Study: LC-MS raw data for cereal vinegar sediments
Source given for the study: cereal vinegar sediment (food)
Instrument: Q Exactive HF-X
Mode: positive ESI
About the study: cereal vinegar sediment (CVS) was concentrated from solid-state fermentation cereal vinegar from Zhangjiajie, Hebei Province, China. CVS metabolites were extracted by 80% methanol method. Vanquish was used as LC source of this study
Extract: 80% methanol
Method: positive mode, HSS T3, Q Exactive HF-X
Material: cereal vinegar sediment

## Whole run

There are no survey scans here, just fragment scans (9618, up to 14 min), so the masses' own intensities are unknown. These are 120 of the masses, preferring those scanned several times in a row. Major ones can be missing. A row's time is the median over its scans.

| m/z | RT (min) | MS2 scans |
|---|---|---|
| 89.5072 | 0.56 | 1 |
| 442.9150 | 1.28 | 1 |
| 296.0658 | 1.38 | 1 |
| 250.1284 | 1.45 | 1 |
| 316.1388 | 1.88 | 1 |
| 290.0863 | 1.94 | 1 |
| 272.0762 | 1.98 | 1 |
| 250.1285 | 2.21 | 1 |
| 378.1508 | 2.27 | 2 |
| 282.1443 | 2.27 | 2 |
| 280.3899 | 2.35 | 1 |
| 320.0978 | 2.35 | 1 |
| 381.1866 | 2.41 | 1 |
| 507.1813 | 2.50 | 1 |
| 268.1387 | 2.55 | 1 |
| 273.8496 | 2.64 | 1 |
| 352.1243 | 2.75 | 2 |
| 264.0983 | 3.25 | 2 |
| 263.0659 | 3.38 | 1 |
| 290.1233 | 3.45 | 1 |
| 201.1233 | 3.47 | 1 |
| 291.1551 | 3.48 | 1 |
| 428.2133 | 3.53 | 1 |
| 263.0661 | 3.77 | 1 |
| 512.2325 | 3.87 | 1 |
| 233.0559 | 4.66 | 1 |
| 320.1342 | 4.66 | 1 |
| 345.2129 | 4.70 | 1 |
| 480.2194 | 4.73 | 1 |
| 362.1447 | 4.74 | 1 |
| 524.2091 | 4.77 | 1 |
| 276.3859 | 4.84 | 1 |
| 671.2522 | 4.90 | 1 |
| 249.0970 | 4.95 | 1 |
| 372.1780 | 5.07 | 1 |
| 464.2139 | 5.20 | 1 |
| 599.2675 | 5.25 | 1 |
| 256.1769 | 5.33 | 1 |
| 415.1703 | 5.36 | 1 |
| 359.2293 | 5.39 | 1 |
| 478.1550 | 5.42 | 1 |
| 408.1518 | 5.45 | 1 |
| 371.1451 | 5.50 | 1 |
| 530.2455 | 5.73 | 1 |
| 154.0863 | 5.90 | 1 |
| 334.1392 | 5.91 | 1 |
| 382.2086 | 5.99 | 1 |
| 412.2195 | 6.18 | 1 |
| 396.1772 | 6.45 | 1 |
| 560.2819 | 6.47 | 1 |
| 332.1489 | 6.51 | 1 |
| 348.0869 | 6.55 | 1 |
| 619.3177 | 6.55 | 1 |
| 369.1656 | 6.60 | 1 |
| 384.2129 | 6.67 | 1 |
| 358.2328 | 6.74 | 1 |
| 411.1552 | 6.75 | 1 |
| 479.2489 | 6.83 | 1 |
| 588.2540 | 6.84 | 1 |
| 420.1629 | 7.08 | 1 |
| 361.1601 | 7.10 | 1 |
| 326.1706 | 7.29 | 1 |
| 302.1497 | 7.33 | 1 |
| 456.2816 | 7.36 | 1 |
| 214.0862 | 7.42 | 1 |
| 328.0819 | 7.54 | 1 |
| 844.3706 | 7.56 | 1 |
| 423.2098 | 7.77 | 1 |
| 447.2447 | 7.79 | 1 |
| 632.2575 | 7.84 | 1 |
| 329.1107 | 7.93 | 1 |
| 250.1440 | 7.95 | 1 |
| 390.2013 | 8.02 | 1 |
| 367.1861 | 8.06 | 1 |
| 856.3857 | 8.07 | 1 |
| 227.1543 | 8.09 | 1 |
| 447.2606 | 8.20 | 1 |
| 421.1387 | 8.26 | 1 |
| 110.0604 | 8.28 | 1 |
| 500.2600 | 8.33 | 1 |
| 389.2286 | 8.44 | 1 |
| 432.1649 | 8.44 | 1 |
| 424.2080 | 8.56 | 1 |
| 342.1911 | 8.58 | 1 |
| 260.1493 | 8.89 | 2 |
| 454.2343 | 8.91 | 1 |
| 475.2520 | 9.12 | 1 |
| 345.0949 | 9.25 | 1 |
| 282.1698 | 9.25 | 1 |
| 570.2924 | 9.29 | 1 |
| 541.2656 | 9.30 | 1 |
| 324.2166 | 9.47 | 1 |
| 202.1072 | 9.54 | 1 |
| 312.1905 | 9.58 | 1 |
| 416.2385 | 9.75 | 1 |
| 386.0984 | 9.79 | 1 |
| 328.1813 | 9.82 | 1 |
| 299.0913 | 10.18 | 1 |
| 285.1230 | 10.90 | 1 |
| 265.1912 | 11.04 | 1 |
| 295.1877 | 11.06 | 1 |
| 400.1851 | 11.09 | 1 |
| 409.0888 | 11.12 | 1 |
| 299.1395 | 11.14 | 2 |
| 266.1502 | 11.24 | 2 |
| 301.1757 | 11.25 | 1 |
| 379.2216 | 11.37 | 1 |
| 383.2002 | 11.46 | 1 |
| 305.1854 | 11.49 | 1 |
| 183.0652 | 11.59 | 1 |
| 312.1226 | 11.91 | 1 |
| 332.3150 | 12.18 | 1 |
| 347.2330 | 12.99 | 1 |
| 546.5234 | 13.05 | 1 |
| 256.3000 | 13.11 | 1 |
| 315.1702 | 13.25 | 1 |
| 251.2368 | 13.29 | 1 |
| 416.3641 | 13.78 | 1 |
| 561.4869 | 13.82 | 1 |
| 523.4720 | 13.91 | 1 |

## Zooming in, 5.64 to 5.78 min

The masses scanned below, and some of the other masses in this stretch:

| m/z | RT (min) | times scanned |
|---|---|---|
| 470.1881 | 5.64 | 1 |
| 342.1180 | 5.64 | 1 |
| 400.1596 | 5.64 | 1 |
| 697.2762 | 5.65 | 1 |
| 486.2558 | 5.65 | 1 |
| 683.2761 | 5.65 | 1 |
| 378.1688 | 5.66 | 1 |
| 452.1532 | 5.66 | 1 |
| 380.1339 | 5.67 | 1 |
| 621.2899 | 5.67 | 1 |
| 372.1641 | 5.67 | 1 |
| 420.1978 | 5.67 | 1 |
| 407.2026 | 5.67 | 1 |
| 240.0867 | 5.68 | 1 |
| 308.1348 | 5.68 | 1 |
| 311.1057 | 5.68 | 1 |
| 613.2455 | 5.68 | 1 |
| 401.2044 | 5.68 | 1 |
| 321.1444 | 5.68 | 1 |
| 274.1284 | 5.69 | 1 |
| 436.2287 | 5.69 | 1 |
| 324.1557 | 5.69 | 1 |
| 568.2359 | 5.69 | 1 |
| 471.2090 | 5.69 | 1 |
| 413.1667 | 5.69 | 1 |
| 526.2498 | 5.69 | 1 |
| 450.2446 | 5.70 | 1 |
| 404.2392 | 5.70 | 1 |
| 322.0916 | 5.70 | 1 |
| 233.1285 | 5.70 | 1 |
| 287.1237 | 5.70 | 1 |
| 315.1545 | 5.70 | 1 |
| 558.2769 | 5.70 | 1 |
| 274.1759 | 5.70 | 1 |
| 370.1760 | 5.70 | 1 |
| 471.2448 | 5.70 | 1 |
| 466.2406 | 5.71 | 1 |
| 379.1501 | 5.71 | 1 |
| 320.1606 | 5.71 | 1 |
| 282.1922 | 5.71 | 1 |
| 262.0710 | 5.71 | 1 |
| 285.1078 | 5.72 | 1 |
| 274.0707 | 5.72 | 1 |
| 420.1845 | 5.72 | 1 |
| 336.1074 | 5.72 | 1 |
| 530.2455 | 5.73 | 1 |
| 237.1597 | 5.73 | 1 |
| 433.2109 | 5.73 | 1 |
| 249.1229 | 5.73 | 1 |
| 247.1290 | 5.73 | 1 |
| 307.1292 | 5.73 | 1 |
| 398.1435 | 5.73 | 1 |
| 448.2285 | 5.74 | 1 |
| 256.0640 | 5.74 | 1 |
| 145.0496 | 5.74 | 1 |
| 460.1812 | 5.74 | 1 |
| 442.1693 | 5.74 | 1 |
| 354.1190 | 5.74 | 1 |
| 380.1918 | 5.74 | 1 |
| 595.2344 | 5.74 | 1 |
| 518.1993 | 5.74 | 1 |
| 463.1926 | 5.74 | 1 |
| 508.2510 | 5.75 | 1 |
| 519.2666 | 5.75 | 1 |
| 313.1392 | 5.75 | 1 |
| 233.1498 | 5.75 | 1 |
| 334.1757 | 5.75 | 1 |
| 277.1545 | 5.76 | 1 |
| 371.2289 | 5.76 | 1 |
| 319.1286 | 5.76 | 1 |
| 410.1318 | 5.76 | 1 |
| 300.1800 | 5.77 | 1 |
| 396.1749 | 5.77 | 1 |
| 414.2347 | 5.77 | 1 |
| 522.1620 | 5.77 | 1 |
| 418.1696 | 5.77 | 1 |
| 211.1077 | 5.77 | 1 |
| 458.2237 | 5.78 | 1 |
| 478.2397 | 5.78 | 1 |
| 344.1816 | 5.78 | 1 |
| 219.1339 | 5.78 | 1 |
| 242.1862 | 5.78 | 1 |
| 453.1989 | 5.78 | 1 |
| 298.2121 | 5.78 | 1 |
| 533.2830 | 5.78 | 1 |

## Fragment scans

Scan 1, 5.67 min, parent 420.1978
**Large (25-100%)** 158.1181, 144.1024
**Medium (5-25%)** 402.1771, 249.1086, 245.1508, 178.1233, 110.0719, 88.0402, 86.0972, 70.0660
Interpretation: Tentative formulas, best first: C17H30N3O9+ 0.52. The first would be C17H29N3O9 as [M+H]+. Assuming C17H30N3O9+: peaks explained: 249.1086 C9H17N2O6+, 245.1508 C11H21N2O4+, 178.1233 C11H16NO+, 158.1181 C8H16NO2+, 144.1024 C7H14NO2+, 110.0719 C5H8N3+, 88.0402 C3H6NO2+, 86.0972 C5H12N+, 70.0660 C4H8N+. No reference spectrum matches.

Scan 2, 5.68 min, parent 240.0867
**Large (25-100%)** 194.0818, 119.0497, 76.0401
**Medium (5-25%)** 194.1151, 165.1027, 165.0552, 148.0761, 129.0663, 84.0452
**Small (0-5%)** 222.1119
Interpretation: C11H14NO5+; most likely C11H13NO5 as [M+H]+. No structure assigned. (p = 0.98).
Annotated peaks: 76.0401 C2H6NO2+; 84.0452 C4H6NO+; 119.0497 C8H7O+; 148.0761 C9H10NO+; 165.0552 C9H9O3+; 194.0818 C10H12NO3+

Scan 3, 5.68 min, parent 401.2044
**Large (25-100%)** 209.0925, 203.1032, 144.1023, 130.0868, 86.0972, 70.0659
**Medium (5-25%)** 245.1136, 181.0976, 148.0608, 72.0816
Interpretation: C17H29N4O7+; most likely C17H28N4O7 as [M+H]+. No structure assigned. This scan alone may not settle the call. (p = 0.85).
Annotated peaks: 70.0659 C4H8N+; 72.0816 C4H10N+; 86.0972 C5H12N+; 130.0868 C6H12NO2+; 144.1023 C7H14NO2+; 148.0608 C5H10NO4+; 181.0976 C9H13N2O2+; 203.1032 C8H15N2O4+; 209.0925 C10H13N2O3+; 245.1136 C10H17N2O5+

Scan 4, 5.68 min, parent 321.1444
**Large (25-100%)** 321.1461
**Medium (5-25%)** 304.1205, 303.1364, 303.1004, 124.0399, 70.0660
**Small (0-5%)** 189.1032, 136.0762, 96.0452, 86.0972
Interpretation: Ion formula C16H21N2O5+; adduct and structure open. (p = 0.95).
Annotated peaks: 70.0660 C4H8N+; 86.0972 C5H12N+; 96.0452 C5H6NO+; 124.0399 C6H6NO2+; 136.0762 C8H10NO+; 189.1032 C11H13N2O+; 303.1364 C16H19N2O4+; 304.1205 C16H18NO5+; 321.1461 C16H21N2O5+ precursor

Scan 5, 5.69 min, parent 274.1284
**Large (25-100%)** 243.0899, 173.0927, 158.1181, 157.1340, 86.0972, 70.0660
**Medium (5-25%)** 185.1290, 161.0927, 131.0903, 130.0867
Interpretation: Best ion formula, uncertain: C12H20NO6+. (p = 0.72).
Annotated peaks: 70.0660 C4H8N+; 86.0972 C5H12N+; 130.0867 C6H12NO2+; 158.1181 C8H16NO2+

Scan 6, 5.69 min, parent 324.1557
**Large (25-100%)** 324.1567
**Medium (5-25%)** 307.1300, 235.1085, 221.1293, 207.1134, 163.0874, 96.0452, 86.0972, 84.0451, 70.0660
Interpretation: Ion formula C15H22N3O5+; adduct and structure open. (p = 0.97).
Annotated peaks: 70.0660 C4H8N+; 84.0451 C4H6NO+; 86.0972 C5H12N+; 96.0452 C5H6NO+; 163.0874 C9H11N2O+; 207.1134 C11H15N2O2+; 221.1293 C12H17N2O2+; 235.1085 C12H15N2O3+; 307.1300 C15H19N2O5+; 324.1567 C15H22N3O5+ precursor

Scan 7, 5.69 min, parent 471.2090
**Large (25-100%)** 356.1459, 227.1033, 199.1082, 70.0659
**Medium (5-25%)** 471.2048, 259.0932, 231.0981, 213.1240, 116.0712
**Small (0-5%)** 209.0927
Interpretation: C20H31N4O9+; most likely C20H30N4O9 as [M+H]+. No structure assigned. (p = 1.00).
Annotated peaks: 70.0659 C4H8N+; 116.0712 C5H10NO2+; 199.1082 C9H15N2O3+; 209.0927 C10H13N2O3+; 213.1240 C10H17N2O3+; 227.1033 C10H15N2O4+; 231.0981 C9H15N2O5+; 259.0932 C10H15N2O6+; 356.1459 C15H22N3O7+

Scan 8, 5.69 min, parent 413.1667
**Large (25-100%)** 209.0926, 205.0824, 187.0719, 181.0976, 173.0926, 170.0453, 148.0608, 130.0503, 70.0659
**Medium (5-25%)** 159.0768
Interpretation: C17H25N4O8+; most likely C17H24N4O8 as [M+H]+. No structure assigned. (p = 0.87).
Annotated peaks: 70.0659 C4H8N+; 130.0503 C5H8NO3+; 148.0608 C5H10NO4+; 159.0768 C6H11N2O3+; 170.0453 C7H8NO4+; 173.0926 C7H13N2O3+; 181.0976 C9H13N2O2+; 187.0719 C7H11N2O4+; 205.0824 C7H13N2O5+; 209.0926 C10H13N2O3+

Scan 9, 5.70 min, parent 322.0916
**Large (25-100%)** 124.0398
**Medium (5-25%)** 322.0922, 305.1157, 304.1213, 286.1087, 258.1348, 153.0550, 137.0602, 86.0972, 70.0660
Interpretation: Best ion formula, uncertain: C15H16NO7+. (p = 0.84).
Annotated peaks: 70.0660 C4H8N+; 124.0398 C6H6NO2+; 137.0602 C8H9O2+; 153.0550 C8H9O3+; 322.0922 C15H16NO7+ precursor

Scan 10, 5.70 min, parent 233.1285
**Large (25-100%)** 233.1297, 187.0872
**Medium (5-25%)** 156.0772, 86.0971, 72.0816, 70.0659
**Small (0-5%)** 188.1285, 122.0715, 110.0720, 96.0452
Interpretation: Ion formula C13H17N2O2+; adduct and structure open. (p = 0.98).
Annotated peaks: 70.0659 C4H8N+; 72.0816 C4H10N+; 86.0971 C5H12N+; 96.0452 C5H6NO+; 187.0872 C11H11N2O+; 233.1297 C13H17N2O2+ precursor

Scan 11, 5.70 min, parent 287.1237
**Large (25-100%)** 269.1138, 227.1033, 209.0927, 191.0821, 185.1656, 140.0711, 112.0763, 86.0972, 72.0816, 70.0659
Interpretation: Best ion formula, uncertain: C12H19N2O6+. (p = 0.88).
Annotated peaks: 70.0659 C4H8N+; 72.0816 C4H10N+; 86.0972 C5H12N+; 112.0763 C6H10NO+; 140.0711 C7H10NO2+; 191.0821 C10H11N2O2+; 209.0927 C10H13N2O3+; 227.1033 C10H15N2O4+; 269.1138 C12H17N2O5+

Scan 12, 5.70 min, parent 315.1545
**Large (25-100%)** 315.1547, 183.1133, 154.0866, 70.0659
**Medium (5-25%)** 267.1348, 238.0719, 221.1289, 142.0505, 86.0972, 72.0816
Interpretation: Ion formula C14H23N2O6+; adduct and structure open. (p = 0.98).
Annotated peaks: 70.0659 C4H8N+; 72.0816 C4H10N+; 86.0972 C5H12N+; 142.0505 C6H8NO3+; 154.0866 C8H12NO2+; 183.1133 C9H15N2O2+; 221.1289 C12H17N2O2+; 238.0719 C11H12NO5+; 267.1348 C13H19N2O4+; 315.1547 C14H23N2O6+ precursor

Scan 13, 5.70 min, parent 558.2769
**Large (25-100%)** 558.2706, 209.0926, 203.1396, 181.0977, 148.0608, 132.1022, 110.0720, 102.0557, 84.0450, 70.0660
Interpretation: Small ions: 132.1022 C6H14NO2+, 110.0720 C5H8N3+, 102.0557 C4H8NO2+, 84.0450 C4H6NO+, 70.0660 C4H8N+. Possible markers: 110.0720 (histidine immonium), 84.0450 (glutamate or glutamine fragment), 70.0660 (proline immonium). Formula: undetermined. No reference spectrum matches.

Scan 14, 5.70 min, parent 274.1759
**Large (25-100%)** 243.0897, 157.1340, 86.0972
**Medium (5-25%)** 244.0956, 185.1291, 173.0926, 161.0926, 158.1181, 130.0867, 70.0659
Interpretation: C12H24N3O4+; most likely C12H23N3O4 as [M+H]+. No structure assigned. (p = 0.98).
Annotated peaks: 70.0659 C4H8N+; 86.0972 C5H12N+; 130.0867 C6H12NO2+; 157.1340 C8H17N2O+; 158.1181 C8H16NO2+; 161.0926 C6H13N2O3+; 173.0926 C7H13N2O3+; 185.1291 C9H17N2O2+

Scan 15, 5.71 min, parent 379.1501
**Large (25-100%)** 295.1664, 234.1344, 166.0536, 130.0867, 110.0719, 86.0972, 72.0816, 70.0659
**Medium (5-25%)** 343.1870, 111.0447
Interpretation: Small ions: 130.0867 C6H12NO2+, 111.0447 C6H7O2+, 110.0719 C5H8N3+, 86.0972 C5H12N+, 72.0816 C4H10N+, 70.0659 C4H8N+. Possible markers: 110.0719 (histidine immonium), 86.0972 (leucine or isoleucine immonium), 70.0659 (proline immonium). Formula: undetermined. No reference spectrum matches.

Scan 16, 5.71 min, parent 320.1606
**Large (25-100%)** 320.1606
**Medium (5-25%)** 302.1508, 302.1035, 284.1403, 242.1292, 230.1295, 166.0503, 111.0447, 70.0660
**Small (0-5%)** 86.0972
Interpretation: C16H22N3O4+ fits the precursor's mass; [M+H]+ of C16H21N3O4. Structure not assigned.
Annotated peaks: 70.0660 C4H8N+; 86.0972 C5H12N+; 111.0447 C6H7O2+; 166.0503 C8H8NO3+; 230.1295 C13H16N3O+; 242.1292 C14H16N3O+; 284.1403 C16H18N3O2+; 302.1508 C16H20N3O3+; 320.1606 C16H22N3O4+ precursor

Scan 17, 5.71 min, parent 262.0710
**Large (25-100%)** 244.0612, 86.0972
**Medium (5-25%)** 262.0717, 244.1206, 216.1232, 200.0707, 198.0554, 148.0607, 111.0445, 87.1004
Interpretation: C13H12NO5+; most likely C13H11NO5 as [M+H]+. No structure assigned. (p = 0.95).
Annotated peaks: 111.0445 C6H7O2+; 198.0554 C12H8NO2+; 200.0707 C12H10NO2+; 244.0612 C13H10NO4+; 262.0717 C13H12NO5+ precursor

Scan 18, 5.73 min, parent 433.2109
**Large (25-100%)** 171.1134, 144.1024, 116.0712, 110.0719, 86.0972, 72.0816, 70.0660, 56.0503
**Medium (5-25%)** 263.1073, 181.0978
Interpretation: Small ions: 171.1134 C8H15N2O2+, 144.1024 C7H14NO2+, 116.0712 C5H10NO2+, 110.0719 C5H8N3+, 86.0972 C5H12N+, 72.0816 C4H10N+, 70.0660 C4H8N+, 56.0503 C3H6N+. Possible markers: 110.0719 (histidine immonium), 86.0972 (leucine or isoleucine immonium), 70.0660 (proline immonium). Tentative formulas, best first: C18H33N4O6S+ 0.15. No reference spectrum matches.

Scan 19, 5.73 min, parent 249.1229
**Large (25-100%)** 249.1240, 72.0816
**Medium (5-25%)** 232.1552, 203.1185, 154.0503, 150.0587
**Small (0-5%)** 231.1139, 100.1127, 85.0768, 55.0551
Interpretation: Best ion formula, uncertain: C13H17N2O3+. (p = 0.83).
Annotated peaks: 55.0551 C4H7+; 72.0816 C4H10N+; 85.0768 C4H9N2+; 154.0503 C7H8NO3+; 203.1185 C12H15N2O+; 231.1139 C13H15N2O2+; 249.1240 C13H17N2O3+ precursor

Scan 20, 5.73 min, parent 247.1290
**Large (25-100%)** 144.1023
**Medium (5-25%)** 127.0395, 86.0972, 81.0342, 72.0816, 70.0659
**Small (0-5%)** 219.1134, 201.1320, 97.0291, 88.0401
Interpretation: C10H19N2O5+; most likely C10H18N2O5 as [M+H]+. No structure assigned. (p = 1.00).
Annotated peaks: 70.0659 C4H8N+; 72.0816 C4H10N+; 81.0342 C5H5O+; 86.0972 C5H12N+; 88.0401 C3H6NO2+; 97.0291 C5H5O2+; 127.0395 C6H7O3+; 144.1023 C7H14NO2+

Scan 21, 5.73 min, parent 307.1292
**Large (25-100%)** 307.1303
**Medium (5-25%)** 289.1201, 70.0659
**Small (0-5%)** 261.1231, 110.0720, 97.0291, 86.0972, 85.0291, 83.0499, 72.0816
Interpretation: Ion formula C15H19N2O5+; adduct and structure open. (p = 0.96).
Annotated peaks: 70.0659 C4H8N+; 72.0816 C4H10N+; 83.0499 C5H7O+; 85.0291 C4H5O2+; 86.0972 C5H12N+; 97.0291 C5H5O2+; 289.1201 C15H17N2O4+; 307.1303 C15H19N2O5+ precursor

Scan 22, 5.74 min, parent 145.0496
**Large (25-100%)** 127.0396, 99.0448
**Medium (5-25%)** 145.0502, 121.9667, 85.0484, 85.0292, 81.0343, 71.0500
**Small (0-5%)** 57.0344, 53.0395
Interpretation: Ion formula C6H9O4+; adduct and structure open. (p = 1.00).
Annotated peaks: 57.0344 C3H5O+; 71.0500 C4H7O+; 81.0343 C5H5O+; 85.0292 C4H5O2+; 99.0448 C5H7O2+; 127.0396 C6H7O3+; 145.0502 C6H9O4+ precursor

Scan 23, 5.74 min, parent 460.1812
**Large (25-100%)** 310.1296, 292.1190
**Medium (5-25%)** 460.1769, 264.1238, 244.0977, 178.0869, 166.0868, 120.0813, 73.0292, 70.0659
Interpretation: Ion formula C20H30NO11+; adduct and structure open. (p = 1.00).
Annotated peaks: 70.0659 C4H8N+; 73.0292 C3H5O2+; 120.0813 C8H10N+; 166.0868 C9H12NO2+; 178.0869 C10H12NO2+; 244.0977 C14H14NO3+; 264.1238 C14H18NO4+; 292.1190 C15H18NO5+; 310.1296 C15H20NO6+

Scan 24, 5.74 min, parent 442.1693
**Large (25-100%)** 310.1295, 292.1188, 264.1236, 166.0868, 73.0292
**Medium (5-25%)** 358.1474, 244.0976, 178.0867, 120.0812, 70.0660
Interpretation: Losses from the precursor: C5H8O4 to 310.1295. Small ions: 120.0812 C8H10N+, 73.0292 C3H5O2+, 70.0660 C4H8N+. Possible markers: 120.0812 (phenylalanine immonium), 70.0660 (proline immonium). Formula: undetermined. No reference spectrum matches.

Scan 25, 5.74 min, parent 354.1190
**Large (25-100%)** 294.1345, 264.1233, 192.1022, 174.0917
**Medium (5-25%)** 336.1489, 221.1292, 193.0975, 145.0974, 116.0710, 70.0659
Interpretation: Small ions: 145.0974 C6H13N2O2+, 116.0710 C5H10NO2+, 70.0659 C4H8N+. Formula: undetermined. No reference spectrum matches.

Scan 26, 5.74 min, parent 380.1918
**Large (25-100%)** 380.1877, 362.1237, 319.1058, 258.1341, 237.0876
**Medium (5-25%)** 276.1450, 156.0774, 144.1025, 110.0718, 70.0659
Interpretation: Small ions: 156.0774 C6H10N3O2+, 144.1025 C7H14NO2+, 110.0718 C5H8N3+, 70.0659 C4H8N+. Possible markers: 110.0718 (histidine immonium), 70.0659 (proline immonium). Formula: undetermined. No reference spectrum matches.

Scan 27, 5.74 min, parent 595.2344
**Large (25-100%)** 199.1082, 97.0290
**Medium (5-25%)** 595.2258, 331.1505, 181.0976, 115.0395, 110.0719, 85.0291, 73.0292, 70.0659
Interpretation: Tentative formulas, best first: C24H39N2O15+ 0.55. Assuming C24H39N2O15+: fragment formulas: 331.1505 C14H23N2O7+, 199.1082 C9H15N2O3+, 181.0976 C9H13N2O2+, 115.0395 C5H7O3+, 97.0290 C5H5O2+, 85.0291 C4H5O2+, 73.0292 C3H5O2+, 70.0659 C4H8N+. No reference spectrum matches.

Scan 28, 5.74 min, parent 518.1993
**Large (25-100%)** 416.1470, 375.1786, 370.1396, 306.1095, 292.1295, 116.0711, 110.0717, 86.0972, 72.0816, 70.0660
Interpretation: Small ions: 116.0711 C5H10NO2+, 110.0717 C5H8N3+, 86.0972 C5H12N+, 72.0816 C4H10N+, 70.0660 C4H8N+. Possible markers: 110.0717 (histidine immonium), 86.0972 (leucine or isoleucine immonium), 70.0660 (proline immonium). Tentative formulas, best first: C22H28N7O8+ 0.21. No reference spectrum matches.

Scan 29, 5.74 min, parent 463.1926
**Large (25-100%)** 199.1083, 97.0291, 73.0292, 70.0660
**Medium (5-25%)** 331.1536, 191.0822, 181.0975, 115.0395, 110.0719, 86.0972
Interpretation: Best ion formula, uncertain: C19H31N2O11+. (p = 0.72).
Annotated peaks: 70.0660 C4H8N+; 73.0292 C3H5O2+; 86.0972 C5H12N+; 97.0291 C5H5O2+; 115.0395 C5H7O3+; 181.0975 C9H13N2O2+; 191.0822 C10H11N2O2+; 199.1083 C9H15N2O3+

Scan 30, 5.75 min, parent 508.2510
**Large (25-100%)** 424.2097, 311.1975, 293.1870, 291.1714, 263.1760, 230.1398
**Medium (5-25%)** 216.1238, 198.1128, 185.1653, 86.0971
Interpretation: C21H38N3O11+; most likely C21H37N3O11 as [M+H]+. No structure assigned. (p = 0.87).
Annotated peaks: 86.0971 C5H12N+; 185.1653 C10H21N2O+; 198.1128 C10H16NO3+; 216.1238 C10H18NO4+; 230.1398 C11H20NO4+; 263.1760 C15H23N2O2+; 293.1870 C16H25N2O3+; 311.1975 C16H27N2O4+; 424.2097 C20H30N3O7+

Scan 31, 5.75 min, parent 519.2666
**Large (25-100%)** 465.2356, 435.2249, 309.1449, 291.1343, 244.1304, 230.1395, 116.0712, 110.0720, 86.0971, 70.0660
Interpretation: Best ion formula, uncertain: C22H39N4O10+. The call may need more than this one scan. (p = 0.60).
Annotated peaks: 70.0660 C4H8N+; 86.0971 C5H12N+; 110.0720 C5H8N3+; 116.0712 C5H10NO2+; 230.1395 C11H20NO4+; 244.1304 C10H18N3O4+; 309.1449 C15H21N2O5+; 465.2356 C22H33N4O7+

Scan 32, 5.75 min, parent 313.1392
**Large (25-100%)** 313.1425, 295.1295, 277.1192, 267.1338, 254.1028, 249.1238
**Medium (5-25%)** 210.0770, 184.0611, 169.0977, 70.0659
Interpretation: Ion formula C14H21N2O6+; adduct and structure open. (p = 1.00).
Annotated peaks: 70.0659 C4H8N+; 169.0977 C8H13N2O2+; 184.0611 C8H10NO4+; 210.0770 C10H12NO4+; 249.1238 C13H17N2O3+; 254.1028 C12H16NO5+; 277.1192 C14H17N2O4+; 295.1295 C14H19N2O5+; 313.1425 C14H21N2O6+ precursor

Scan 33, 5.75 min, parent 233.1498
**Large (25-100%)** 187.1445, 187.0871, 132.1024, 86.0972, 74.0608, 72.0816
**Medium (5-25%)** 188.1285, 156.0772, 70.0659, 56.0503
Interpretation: Ion formula C10H21N2O4+; adduct and structure open. (p = 1.00).
Annotated peaks: 56.0503 C3H6N+; 70.0659 C4H8N+; 72.0816 C4H10N+; 74.0608 C3H8NO+; 86.0972 C5H12N+; 132.1024 C6H14NO2+; 187.1445 C9H19N2O2+; 188.1285 C9H18NO3+

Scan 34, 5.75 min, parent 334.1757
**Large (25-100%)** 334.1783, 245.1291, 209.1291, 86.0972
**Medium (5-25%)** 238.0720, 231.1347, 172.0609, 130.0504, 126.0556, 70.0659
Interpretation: Tentative formulas, best first: C17H24N3O4+ 0.58. The first would be C17H23N3O4 as [M+H]+. Assuming C17H24N3O4+: assigned product ions: 245.1291 C14H17N2O2+, 231.1347 C10H19N2O4+, 209.1291 C11H17N2O2+, 172.0609 C7H10NO4+, 130.0504 C5H8NO3+, 126.0556 C6H8NO2+, 86.0972 C5H12N+, 70.0659 C4H8N+. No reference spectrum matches.

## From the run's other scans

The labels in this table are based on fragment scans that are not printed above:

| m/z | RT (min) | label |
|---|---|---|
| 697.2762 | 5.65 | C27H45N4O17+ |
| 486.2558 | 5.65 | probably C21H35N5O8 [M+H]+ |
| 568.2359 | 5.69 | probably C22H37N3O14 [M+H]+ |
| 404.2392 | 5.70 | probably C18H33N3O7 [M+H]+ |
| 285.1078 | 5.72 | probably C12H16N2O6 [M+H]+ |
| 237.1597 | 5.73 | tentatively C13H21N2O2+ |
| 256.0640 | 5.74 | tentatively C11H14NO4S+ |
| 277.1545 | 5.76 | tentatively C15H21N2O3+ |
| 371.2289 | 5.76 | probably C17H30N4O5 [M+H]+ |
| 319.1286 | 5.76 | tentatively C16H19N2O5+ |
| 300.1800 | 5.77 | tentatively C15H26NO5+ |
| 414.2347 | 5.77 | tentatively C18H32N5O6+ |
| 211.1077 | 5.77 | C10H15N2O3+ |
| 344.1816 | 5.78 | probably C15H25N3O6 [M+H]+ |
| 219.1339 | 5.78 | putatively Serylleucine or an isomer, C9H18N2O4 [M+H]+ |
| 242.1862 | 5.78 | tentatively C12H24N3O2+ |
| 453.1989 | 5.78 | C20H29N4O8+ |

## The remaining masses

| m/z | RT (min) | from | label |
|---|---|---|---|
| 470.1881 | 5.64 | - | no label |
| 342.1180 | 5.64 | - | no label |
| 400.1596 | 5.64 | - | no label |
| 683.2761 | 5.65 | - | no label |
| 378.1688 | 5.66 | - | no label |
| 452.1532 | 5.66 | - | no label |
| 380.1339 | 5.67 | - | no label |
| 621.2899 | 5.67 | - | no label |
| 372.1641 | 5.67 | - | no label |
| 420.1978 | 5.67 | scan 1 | no label |
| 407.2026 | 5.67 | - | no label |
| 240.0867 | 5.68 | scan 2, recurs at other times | probably C11H13NO5 [M+H]+ (perhaps background, or a peak's tail) |
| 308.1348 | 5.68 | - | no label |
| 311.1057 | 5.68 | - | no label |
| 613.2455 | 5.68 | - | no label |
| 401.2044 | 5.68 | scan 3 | probably C17H28N4O7 [M+H]+ |
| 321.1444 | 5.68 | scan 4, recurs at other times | C16H21N2O5+ (perhaps background, or a peak's tail) |
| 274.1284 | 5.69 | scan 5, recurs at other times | tentatively C12H20NO6+ (perhaps background, or a peak's tail) |
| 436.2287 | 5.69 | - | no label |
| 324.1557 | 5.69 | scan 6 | C15H22N3O5+ |
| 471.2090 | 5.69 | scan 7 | probably C20H30N4O9 [M+H]+ |
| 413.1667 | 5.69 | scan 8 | probably C17H24N4O8 [M+H]+ |
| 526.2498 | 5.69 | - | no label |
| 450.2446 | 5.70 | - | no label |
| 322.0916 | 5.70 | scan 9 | tentatively C15H16NO7+ |
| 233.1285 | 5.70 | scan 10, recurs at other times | C13H17N2O2+ (perhaps background, or a peak's tail) |
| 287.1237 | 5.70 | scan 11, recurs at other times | tentatively C12H19N2O6+ (perhaps background, or a peak's tail) |
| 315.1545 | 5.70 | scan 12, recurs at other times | C14H23N2O6+ (perhaps background, or a peak's tail) |
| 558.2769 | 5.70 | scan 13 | no label |
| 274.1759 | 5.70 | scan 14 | probably C12H23N3O4 [M+H]+ |
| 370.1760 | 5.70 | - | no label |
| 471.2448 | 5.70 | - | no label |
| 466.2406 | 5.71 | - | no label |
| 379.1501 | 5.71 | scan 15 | no label |
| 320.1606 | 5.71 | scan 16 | probably C16H21N3O4 [M+H]+ |
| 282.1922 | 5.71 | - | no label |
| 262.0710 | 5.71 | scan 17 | probably C13H11NO5 [M+H]+ |
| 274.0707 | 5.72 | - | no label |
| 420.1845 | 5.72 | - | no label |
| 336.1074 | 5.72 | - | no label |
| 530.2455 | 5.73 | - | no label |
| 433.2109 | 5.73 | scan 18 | no label |
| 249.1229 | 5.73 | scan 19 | tentatively C13H17N2O3+ |
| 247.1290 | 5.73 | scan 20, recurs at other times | probably C10H18N2O5 [M+H]+ (perhaps background, or a peak's tail) |
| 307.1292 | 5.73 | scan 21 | C15H19N2O5+ |
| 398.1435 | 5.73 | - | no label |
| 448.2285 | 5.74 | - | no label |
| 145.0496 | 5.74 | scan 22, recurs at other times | C6H9O4+ (perhaps background, or a peak's tail) |
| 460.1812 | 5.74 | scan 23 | C20H30NO11+ |
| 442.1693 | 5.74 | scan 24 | no label |
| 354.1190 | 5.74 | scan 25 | no label |
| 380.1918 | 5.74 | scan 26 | no label |
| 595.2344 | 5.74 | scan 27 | no label |
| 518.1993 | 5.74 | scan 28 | no label |
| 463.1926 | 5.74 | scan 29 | tentatively C19H31N2O11+ |
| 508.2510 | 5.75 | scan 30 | probably C21H37N3O11 [M+H]+ |
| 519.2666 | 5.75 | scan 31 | tentatively C22H39N4O10+ |
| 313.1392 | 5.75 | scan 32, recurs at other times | C14H21N2O6+ (perhaps background, or a peak's tail) |
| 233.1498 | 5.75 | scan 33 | C10H21N2O4+ |
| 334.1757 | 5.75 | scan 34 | no label |
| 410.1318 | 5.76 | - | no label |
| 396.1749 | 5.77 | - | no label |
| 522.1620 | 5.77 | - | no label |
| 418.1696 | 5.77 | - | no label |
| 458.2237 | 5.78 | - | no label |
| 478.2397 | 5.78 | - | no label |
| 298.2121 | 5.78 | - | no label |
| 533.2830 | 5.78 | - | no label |